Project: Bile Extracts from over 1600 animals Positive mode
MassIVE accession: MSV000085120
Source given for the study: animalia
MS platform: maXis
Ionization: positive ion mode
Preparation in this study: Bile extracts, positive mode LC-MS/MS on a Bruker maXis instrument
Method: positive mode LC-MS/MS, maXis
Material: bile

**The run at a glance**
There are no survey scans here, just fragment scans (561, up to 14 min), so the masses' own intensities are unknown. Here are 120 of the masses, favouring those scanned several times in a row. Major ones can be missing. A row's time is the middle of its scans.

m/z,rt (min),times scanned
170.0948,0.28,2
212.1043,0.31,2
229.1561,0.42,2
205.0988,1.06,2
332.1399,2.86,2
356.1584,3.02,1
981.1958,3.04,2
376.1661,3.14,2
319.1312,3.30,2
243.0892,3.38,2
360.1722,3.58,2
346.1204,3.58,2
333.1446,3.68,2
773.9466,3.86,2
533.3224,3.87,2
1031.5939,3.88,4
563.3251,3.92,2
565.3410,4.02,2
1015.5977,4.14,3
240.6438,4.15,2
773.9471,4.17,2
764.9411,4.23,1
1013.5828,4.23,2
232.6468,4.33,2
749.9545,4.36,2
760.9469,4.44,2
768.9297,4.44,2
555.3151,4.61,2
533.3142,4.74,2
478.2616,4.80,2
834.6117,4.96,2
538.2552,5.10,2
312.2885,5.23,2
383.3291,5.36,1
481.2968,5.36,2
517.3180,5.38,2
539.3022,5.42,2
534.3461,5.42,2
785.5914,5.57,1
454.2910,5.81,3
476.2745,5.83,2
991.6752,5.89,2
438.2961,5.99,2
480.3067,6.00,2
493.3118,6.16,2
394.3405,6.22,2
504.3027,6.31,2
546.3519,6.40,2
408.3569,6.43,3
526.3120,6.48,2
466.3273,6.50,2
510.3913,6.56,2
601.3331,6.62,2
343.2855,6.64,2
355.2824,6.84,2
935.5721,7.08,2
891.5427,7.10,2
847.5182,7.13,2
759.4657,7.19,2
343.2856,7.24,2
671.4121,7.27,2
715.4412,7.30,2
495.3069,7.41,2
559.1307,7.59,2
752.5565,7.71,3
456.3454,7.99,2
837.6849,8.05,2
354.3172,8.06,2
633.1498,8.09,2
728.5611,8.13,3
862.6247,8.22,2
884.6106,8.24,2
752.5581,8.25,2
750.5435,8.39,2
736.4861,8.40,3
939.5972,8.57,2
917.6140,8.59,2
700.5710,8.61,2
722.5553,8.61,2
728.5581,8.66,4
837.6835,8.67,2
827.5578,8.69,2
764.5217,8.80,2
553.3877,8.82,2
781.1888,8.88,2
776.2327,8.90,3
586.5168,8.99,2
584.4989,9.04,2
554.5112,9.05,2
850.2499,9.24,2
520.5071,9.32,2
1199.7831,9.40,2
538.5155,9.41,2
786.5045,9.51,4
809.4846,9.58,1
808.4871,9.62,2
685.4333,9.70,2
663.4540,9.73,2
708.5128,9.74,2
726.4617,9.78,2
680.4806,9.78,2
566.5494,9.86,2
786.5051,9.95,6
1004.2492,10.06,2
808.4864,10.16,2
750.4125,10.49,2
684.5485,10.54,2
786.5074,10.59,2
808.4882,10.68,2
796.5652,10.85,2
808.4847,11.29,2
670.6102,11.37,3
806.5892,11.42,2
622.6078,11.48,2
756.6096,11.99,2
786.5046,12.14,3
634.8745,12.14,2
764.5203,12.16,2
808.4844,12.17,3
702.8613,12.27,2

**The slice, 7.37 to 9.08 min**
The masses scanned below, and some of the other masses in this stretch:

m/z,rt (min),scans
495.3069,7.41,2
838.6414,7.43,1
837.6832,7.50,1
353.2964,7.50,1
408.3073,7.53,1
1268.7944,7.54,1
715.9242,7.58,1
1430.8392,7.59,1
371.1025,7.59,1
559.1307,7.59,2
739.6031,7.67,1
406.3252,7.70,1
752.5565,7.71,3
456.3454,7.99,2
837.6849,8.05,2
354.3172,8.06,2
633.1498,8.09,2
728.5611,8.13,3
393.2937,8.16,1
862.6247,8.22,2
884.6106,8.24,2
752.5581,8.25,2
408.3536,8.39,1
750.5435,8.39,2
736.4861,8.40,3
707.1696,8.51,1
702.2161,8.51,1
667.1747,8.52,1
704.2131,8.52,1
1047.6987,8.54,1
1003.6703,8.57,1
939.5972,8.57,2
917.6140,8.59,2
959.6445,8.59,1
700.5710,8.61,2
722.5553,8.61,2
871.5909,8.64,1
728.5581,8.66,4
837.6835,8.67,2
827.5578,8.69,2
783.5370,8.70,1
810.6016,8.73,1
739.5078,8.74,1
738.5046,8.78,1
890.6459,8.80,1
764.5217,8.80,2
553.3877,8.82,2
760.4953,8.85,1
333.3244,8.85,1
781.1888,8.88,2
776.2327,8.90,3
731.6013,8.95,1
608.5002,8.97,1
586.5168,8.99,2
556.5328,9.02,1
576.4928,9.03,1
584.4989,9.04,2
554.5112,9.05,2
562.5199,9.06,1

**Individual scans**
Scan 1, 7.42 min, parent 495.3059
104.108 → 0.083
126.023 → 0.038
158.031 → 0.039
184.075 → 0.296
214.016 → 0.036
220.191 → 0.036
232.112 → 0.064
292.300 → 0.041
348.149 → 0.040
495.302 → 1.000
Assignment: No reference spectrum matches. Candidate ion formulas, none certain: C26H43N2O7+ 0.29. Fragments with one fitting formula: 104.108 C5H14NO+. Commonly read as 104.108 (choline), though other structures fit.

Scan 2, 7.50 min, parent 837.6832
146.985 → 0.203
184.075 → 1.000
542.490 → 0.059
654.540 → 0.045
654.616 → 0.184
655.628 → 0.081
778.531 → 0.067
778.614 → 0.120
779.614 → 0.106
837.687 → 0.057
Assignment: Tentative composition C47H95N2NaO6P+.
Peak formulas, by exact mass: m/z 146.985 C4H4O4P+; m/z 542.490 C34H65NNaO2+; m/z 778.614 C44H86NNaO6P+ loss of C3H9N; m/z 837.687 C47H95N2NaO6P+ precursor

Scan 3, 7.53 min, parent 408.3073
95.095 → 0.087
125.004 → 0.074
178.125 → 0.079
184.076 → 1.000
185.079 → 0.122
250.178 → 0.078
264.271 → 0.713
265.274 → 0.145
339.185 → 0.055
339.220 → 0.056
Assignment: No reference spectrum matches. Candidate ion formulas, none certain: C24H42NO4+ 0.15.

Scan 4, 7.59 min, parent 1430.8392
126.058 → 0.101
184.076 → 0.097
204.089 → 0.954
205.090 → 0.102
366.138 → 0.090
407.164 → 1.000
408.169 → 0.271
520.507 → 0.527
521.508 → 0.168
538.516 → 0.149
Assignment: Likely formula C68H123N3O28 ([M+H]+, ion C68H124N3O28+).
Candidates for C68H123N3O28 [M+H]+, with the chance of each: Forssman d18:1/16:0, CCCCCCCCCCCCCC=CC(O)C(COC1OC(CO)C(OC2OC(CO)C(OC3OC(CO)C(O)C(OC4OC(CO)C(O)C(OC5OC(CO)C(O)C(O)C5NC(C)=O)C4NC(C)=O)C3O)C(O)C2O)C(O)C1O)NC(=O)CCCCCCCCCCCCCCC: 0.19; i-Forssman d18:1/16:0, CCCCCCCCCCCCCC=CC(O)C(COC1OC(CO)C(OC2OC(CO)C(O)C(OC3OC(CO)C(O)C(OC4OC(CO)C(O)C(OC5OC(CO)C(O)C(O)C5NC(C)=O)C4NC(C)=O)C3O)C2O)C(O)C1O)NC(=O)CCCCCCCCCCCCCCC: 0.17; CCCCCCCCCCCCCC=CC(O)C(COC1OC(CO)C(OC2OC(CO)C(OC3OC(CO)C(O)C(OC4OC(COC5OC(CO)C(O)C(O)C5NC(C)=O)C(O)C(O)C4NC(C)=O)C3O)C(O)C2O)C(O)C1O)NC(=O)CCCCCCCCCCCCCCC: 0.04; none of these: 0.60
Peak formulas, by exact mass: m/z 184.076 C12H10NO+

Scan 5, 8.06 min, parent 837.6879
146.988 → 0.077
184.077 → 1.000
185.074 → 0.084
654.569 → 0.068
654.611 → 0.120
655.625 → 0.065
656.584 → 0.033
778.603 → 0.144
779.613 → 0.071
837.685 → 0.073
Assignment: Tentative composition C47H95N2NaO6P+.
Peak formulas, by exact mass: m/z 184.077 C12H10NO+; m/z 779.613 C43H85N2NaO6P+ loss of C4H10; m/z 837.685 C47H95N2NaO6P+ precursor

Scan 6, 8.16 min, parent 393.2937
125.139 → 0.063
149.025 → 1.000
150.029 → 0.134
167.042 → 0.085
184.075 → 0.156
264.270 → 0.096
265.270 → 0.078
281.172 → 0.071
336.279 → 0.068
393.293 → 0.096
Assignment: Tentative composition C22H42NaO4+. A better scan would help confirm this. Much of the strong signal is not assigned to this ion.

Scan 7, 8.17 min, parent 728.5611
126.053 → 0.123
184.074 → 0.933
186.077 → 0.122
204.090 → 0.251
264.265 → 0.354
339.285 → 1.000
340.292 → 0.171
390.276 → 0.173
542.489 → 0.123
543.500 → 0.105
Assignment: Tentatively the lipid PE O-36:3 (C41H78NO7P, [M+H]+).
Peak formulas, by exact mass: m/z 184.074 C5H15NO4P+; m/z 390.276 C20H41NO4P+

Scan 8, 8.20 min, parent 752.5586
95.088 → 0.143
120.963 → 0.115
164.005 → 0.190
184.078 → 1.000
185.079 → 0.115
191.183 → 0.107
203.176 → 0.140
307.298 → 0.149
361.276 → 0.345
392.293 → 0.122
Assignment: Tentative composition C43H79NO7P+. Much of the strong signal is not assigned to this ion.

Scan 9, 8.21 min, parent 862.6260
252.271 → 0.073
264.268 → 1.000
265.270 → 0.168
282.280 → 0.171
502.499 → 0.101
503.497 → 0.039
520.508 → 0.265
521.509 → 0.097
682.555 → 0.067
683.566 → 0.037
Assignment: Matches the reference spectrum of Hex2Cer 18:1;O2/16:0: C46H87NO13, ion [M+H]+. Class: dihexosylceramide.
Peak formulas, by exact mass: m/z 252.271 C17H34N+; m/z 264.268 C18H34N+; m/z 282.280 C18H36NO+; m/z 502.499 C34H64NO+; m/z 520.508 C34H66NO2+

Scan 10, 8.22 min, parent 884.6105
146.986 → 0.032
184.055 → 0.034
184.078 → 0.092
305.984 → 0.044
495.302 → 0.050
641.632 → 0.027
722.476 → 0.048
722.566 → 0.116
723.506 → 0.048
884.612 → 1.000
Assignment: Appears at about the same time as scan 9, and the two masses fit one molecule, C46H87NO13, as [M+H]+ there and [M+Na]+ here. Tentatively the lipid Hex2Cer 34:1;O2 (C46H87NO13, [M+Na]+). This ion alone may not settle the call.
Peak formulas, by exact mass: m/z 184.078 C12H10NO+; m/z 722.476 C36H68NO13+; m/z 723.506 C39H72NaO10+; m/z 884.612 C46H87NNaO13+ precursor

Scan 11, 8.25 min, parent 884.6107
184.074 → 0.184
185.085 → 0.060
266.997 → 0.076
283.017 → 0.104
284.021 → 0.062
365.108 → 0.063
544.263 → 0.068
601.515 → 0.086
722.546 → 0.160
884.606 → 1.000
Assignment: Comes out with scan 9, and the two masses fit one molecule, C46H87NO13, as [M+H]+ there and [M+Na]+ here. From this scan alone: PC 44:9, C52H86NO8P, [M+H]+; phosphatidylcholine by its class-specific fragments.
Peak formulas, by exact mass: m/z 184.074 C5H15NO4P+; m/z 283.017 C15H8O4P+

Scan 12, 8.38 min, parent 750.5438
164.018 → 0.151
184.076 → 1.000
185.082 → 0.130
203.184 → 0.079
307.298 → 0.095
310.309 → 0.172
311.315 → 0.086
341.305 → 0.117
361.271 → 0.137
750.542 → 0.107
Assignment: Tentative composition C43H77NO7P+. Class: Glycerophospholipids.
Peak formulas, by exact mass: m/z 184.076 C12H10NO+; m/z 310.309 C20H40NO+; m/z 341.305 C21H41O3+; m/z 750.542 C43H77NO7P+ precursor

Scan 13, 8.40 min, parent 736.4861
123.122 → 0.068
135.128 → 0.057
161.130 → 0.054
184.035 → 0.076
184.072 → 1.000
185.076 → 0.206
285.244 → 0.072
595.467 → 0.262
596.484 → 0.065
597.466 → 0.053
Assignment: Tentative composition C41H71NO8P+. Class: Glycerophospholipids.
Peak formulas, by exact mass: m/z 285.244 C17H33O3+; m/z 596.484 C35H67NO4P+; m/z 597.466 C35H66O5P+

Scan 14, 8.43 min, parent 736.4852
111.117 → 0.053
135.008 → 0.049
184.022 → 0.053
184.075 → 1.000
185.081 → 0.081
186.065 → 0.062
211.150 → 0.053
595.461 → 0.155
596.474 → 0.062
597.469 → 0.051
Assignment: The ion is C41H71NO8P+. Class: Glycerophospholipids.
Peak formulas, by exact mass: m/z 111.117 C8H15+; m/z 185.081 C9H13O4+; m/z 211.150 C16H19+

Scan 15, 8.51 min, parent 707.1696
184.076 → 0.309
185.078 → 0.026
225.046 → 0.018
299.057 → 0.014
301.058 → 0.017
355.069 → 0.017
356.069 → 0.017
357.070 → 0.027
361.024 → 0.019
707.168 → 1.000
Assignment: Likely siloxane background ion. A better scan would help confirm this.

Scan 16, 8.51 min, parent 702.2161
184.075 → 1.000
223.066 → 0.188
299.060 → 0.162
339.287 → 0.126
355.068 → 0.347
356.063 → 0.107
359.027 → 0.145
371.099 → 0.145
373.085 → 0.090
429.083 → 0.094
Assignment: Likely siloxane background ion.

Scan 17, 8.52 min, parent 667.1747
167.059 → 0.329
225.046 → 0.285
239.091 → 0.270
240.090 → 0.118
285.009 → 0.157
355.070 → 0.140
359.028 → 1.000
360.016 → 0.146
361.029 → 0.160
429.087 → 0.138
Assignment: Likely siloxane background ion. A better scan would help confirm this.

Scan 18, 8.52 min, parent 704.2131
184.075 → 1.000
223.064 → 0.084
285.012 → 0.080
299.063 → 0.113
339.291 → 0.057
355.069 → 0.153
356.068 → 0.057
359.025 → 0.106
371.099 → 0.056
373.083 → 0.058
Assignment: Likely siloxane background ion.

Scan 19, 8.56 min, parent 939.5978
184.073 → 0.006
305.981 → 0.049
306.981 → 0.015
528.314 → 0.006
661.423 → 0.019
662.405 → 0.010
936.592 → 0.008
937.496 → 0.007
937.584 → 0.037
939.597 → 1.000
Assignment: Tentatively the lipid PI 42:6 (C51H87O13P, [M+H]+). A better scan would help confirm this.

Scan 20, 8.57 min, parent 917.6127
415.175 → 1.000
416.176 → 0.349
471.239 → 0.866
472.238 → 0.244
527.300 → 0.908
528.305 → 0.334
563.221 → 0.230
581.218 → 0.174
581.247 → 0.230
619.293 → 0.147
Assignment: Tentatively CC(C)(C)c1cc(CCC(=O)OCC(CO)(COC(=O)CCc2cc(C(C)(C)C)c(O)c(C(C)(C)C)c2)COC(=O)CCc2cc(C(C)(C)C)c(O)c(C(C)(C)C)c2)cc(C(C)(C)C)c1O (C56H84O10, [M+H]+). A better scan would help confirm this.
Candidates for C56H84O10 [M+H]+, with the chance of each: CC(C)(C)c1cc(CCC(=O)OCC(CO)(COC(=O)CCc2cc(C(C)(C)C)c(O)c(C(C)(C)C)c2)COC(=O)CCc2cc(C(C)(C)C)c(O)c(C(C)(C)C)c2)cc(C(C)(C)C)c1O: 0.67; none of these: 0.33
Peak formulas, by exact mass: m/z 415.175 C23H27O7+; m/z 471.239 C27H35O7+; m/z 527.300 C31H43O7+; m/z 619.293 C36H43O9+

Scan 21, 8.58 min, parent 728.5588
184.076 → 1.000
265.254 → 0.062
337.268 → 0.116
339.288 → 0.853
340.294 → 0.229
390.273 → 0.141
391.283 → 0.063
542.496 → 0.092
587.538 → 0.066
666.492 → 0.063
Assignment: The ion is C41H79NO7P+. Class: Glycerophospholipids.
Peak formulas, by exact mass: m/z 184.076 C12H10NO+; m/z 265.254 C18H33O+; m/z 339.288 C21H39O3+; m/z 391.283 C24H39O4+; m/z 542.496 C36H64NO2+; m/z 587.538 C39H71O3+; m/z 666.492 C38H69NO6P+

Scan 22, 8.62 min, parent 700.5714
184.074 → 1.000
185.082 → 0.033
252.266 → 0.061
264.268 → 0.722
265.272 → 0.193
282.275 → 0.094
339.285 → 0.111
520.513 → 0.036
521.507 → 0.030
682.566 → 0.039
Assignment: Fragments are those of a hexosylceramide. Mass fits HexCer 18:1;O2/16:0, C40H77NO8, as [M+H]+. Double-bond positions are not determined.
Peak formulas, by exact mass: m/z 264.268 C18H34N+

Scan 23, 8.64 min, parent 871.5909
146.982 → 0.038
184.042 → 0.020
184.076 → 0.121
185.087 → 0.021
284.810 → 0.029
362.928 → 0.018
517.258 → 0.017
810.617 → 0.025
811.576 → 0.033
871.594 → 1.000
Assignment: Tentative composition C48H85N2NaO8P+. This ion alone may not settle the call.
Peak formulas, by exact mass: m/z 184.076 C12H10NO+; m/z 811.576 C46H81N2NaO6P+ loss of C2H4O2; m/z 871.594 C48H85N2NaO8P+ precursor

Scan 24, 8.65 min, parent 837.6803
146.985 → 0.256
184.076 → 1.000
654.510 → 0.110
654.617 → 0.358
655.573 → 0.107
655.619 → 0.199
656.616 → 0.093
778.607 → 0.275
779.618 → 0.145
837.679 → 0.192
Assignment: Tentative composition C47H95N2NaO6P+.
Peak formulas, by exact mass: m/z 146.985 C4H4O4P+; m/z 778.607 C44H86NNaO6P+ loss of C3H9N; m/z 837.679 C47H95N2NaO6P+ precursor

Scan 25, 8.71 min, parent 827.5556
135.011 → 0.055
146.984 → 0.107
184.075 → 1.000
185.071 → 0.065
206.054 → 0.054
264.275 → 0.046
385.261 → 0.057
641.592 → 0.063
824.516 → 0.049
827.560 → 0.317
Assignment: Tentative composition C44H80N2O10P+.
Peak formulas, by exact mass: m/z 146.984 C4H4O4P+; m/z 185.071 C11H9N2O+; m/z 827.560 C44H80N2O10P+ precursor

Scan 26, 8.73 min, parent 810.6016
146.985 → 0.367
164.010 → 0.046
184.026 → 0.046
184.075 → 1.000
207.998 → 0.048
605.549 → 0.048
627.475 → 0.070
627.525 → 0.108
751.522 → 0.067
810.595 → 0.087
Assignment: Likely formula C46H84NO8P ([M+H]+, ion C46H85NO8P+). Class: Glycerophospholipids.
Peak formulas, by exact mass: m/z 146.985 C4H4O4P+; m/z 164.010 C4H7NO4P+; m/z 184.026 C7H6NO5+; m/z 627.475 C36H68O6P+; m/z 810.595 C46H85NO8P+ precursor

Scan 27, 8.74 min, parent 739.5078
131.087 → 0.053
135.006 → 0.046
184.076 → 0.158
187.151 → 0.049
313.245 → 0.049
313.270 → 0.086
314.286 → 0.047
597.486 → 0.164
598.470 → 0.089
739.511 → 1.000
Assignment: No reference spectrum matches. No confident formula. Fragments with one fitting formula: 131.087 C10H11+.

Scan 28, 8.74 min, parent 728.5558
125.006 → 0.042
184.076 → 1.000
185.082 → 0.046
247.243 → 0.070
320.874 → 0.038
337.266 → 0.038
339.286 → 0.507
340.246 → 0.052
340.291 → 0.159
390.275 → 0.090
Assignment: The ion is C41H79NO7P+.
Peak formulas, by exact mass: m/z 184.076 C12H10NO+; m/z 247.243 C18H31+; m/z 340.246 C19H34NO4+; m/z 390.275 C20H41NO4P+

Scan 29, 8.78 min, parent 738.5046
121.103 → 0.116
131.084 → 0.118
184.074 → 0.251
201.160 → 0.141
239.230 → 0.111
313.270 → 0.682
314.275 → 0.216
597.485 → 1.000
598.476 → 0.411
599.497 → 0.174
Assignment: The ion is C41H73NO8P+.

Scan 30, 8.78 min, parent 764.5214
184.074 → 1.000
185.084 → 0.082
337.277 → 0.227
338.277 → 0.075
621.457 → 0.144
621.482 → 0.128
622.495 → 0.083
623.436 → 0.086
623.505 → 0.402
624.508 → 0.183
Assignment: The ion is C43H75NO8P+.
Peak formulas, by exact mass: m/z 184.074 C5H15NO4P+; m/z 621.457 C40H61O5+; m/z 622.495 C37H69NO4P+; m/z 623.505 C41H67O4+

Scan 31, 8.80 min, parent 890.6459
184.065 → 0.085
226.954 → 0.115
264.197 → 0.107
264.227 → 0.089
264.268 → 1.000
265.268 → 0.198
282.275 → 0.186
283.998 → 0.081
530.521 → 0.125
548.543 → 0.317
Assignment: Tentative composition C48H93NO11P+. Class: Sphingolipids.
Peak formulas, by exact mass: m/z 264.197 C16H26NO2+; m/z 264.268 C18H34N+; m/z 283.998 C10H7NO7P+; m/z 548.543 C36H70NO2+

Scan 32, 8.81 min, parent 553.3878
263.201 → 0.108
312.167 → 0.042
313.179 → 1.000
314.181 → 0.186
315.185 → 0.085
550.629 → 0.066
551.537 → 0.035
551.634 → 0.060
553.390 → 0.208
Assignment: Tentative composition C30H58NaO5S+.
Candidates for C30H58O5S [M+Na]+, with the chance of each: Didodecyl 3,3'-sulphinylbispropionate, CCCCCCCCCCCCOC(=O)CC[S+]([O-])CCC(=O)OCCCCCCCCCCCC: 0.37; none of these: 0.63
Peak formulas, by exact mass: m/z 313.179 C15H30NaO3S+; m/z 553.390 C30H58NaO5S+ precursor

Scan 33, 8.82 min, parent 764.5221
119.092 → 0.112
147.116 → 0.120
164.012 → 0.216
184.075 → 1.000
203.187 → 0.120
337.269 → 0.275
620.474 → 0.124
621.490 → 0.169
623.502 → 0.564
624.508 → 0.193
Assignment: The ion is C43H75NO8P+. Class: Glycerophospholipids.
Peak formulas, by exact mass: m/z 147.116 C11H15+; m/z 164.012 C4H7NO4P+

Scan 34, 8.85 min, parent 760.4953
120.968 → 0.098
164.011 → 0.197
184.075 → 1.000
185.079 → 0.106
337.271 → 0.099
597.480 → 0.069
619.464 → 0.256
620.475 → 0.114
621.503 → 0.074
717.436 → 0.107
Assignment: Tentatively the lipid PE 38:8 (C43H70NO8P, [M+H]+). A better scan would help confirm this.
Peak formulas, by exact mass: m/z 120.968 C2H2O4P+; m/z 164.011 C4H7NO4P+

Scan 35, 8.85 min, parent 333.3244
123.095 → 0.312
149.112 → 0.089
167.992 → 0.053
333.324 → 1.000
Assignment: The ion is C22H41N2+. A better scan would help confirm this.

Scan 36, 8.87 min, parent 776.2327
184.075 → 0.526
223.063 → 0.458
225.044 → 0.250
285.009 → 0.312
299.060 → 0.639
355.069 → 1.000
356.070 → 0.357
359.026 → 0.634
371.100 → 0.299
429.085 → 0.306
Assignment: Likely siloxane background ion.

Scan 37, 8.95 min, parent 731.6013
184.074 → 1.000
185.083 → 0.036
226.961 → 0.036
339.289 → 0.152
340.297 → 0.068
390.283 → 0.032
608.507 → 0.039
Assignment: The ion is C41H84N2O6P+. Class: Sphingolipids.
Peak formulas, by exact mass: m/z 184.074 C5H15NO4P+; m/z 339.289 C21H39O3+

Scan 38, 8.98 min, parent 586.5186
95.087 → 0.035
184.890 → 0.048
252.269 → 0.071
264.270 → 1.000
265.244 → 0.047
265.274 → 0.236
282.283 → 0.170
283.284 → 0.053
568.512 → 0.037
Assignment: Tentatively the lipid Cer 38:5;O2 (C38H67NO3, [M+H]+). A better scan would help confirm this.
Peak formulas, by exact mass: m/z 252.269 C17H34N+; m/z 264.270 C18H34N+

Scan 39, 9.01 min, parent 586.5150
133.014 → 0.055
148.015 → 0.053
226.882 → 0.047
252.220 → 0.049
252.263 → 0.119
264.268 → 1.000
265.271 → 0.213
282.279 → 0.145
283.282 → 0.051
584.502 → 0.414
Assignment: Likely formula C38H67NO3 ([M+H]+, ion C38H68NO3+). Class: Sphingolipids.
Peak formulas, by exact mass: m/z 264.268 C18H34N+; m/z 282.279 C18H36NO+

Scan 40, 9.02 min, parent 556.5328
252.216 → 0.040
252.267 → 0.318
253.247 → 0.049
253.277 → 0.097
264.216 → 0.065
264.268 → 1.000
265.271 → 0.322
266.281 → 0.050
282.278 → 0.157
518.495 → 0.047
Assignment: Tentatively the lipid Cer 34:0;O3 (C34H69NO4, [M+H]+).
Peak formulas, by exact mass: m/z 252.267 C17H34N+; m/z 264.216 C13H30NO4+; m/z 264.268 C18H34N+; m/z 282.278 C18H36NO+

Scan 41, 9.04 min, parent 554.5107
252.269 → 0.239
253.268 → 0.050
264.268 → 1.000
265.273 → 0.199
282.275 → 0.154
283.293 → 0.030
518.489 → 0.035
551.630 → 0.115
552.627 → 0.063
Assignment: Tentative composition C34H68NO4+. This ion alone may not settle the call.
Peak formulas, by exact mass: m/z 252.269 C17H34N+; m/z 264.268 C18H34N+

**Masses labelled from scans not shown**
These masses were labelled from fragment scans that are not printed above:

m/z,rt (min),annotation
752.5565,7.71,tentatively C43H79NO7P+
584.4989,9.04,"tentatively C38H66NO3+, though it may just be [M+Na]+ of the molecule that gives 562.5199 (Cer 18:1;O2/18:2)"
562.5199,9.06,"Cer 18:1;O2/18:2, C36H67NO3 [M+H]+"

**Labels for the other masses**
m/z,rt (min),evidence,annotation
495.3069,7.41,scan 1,unassigned
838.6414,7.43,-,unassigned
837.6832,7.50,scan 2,tentatively C47H95N2NaO6P+
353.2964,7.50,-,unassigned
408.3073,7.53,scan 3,unassigned
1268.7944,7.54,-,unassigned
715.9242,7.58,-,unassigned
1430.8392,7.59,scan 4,probably C68H123N3O28 [M+H]+
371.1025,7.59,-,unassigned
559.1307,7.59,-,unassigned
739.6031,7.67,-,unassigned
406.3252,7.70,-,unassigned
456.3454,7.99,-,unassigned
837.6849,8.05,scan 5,tentatively C47H95N2NaO6P+
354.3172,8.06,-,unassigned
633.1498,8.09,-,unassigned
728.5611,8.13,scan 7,"tentatively PE O-36:3, C41H78NO7P [M+H]+"
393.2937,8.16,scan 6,tentatively C22H42NaO4+ (the spectrum may be mixed)
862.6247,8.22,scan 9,"putatively Hex2Cer 18:1;O2/16:0, C46H87NO13 [M+H]+"
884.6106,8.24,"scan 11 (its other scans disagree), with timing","PC 44:9, C52H86NO8P [M+H]+, though it may just be [M+Na]+ of the molecule that gives 862.6247 (putatively Hex2Cer 18:1;O2/16:0)"
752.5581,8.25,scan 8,tentatively C43H79NO7P+ (the spectrum may be mixed)
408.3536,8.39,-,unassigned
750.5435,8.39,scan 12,tentatively C43H77NO7P+
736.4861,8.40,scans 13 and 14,tentatively C41H71NO8P+
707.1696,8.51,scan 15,probably a siloxane background ion
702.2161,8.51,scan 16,probably a siloxane background ion
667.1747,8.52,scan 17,probably a siloxane background ion
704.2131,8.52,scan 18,probably a siloxane background ion
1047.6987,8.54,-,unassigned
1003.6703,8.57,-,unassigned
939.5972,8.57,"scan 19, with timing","tentatively PI 42:6, C51H87O13P [M+H]+, though it may just be [M+Na]+ of the molecule that gives 917.6140 (C56H84O10), usually a lab contaminant"
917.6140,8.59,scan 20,"tentatively CC(C)(C)c1cc(CCC(=O)OCC(CO)(COC(=O)CCc2cc(C(C)(C)C)c(O)c(C(C)(C)C)c2)COC(=O)CCc2cc(C(C)(C)C)c(O)c(C(C)(C)C)c2)cc(C(C)(C)C)c1O, C56H84O10 [M+H]+, usually a lab contaminant"
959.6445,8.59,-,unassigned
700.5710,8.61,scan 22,"HexCer 18:1;O2/16:0, C40H77NO8 [M+H]+"
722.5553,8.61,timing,probably [M+Na]+ of the molecule that gives 700.5710 (HexCer 18:1;O2/16:0)
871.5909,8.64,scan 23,tentatively C48H85N2NaO8P+
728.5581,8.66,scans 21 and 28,C41H79NO7P+
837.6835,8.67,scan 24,tentatively C47H95N2NaO6P+
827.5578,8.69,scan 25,tentatively C44H80N2O10P+
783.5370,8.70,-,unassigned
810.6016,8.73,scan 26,probably C46H84NO8P [M+H]+
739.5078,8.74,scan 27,unassigned
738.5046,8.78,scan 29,probably C41H73NO8P+
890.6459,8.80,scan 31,tentatively C48H93NO11P+
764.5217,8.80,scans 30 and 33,C43H75NO8P+
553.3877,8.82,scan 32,tentatively C30H58NaO5S+
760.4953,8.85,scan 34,"tentatively PE 38:8, C43H70NO8P [M+H]+"
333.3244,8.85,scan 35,probably C22H41N2+
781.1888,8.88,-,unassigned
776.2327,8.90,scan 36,probably a siloxane background ion
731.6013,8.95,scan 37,C41H84N2O6P+
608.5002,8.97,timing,probably [M+Na]+ of the molecule that gives 586.5168 (tentatively Cer 38:5;O2)
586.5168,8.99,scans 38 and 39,"tentatively Cer 38:5;O2, C38H67NO3 [M+H]+"
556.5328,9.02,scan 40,"tentatively Cer 34:0;O3, C34H69NO4 [M+H]+"
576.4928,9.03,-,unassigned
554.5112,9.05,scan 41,tentatively C34H68NO4+

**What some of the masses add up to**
- At 8.61 min, 2 masses probably come from one molecule, HexCer 18:1;O2/16:0 (C40H77NO8): 700.5710 [M+H]+ and 722.5553 [M+Na]+.
- At 8.99 min, 2 masses probably come from one molecule, tentatively Cer 38:5;O2 (C38H67NO3): 586.5168 [M+H]+ and 608.5002 [M+Na]+.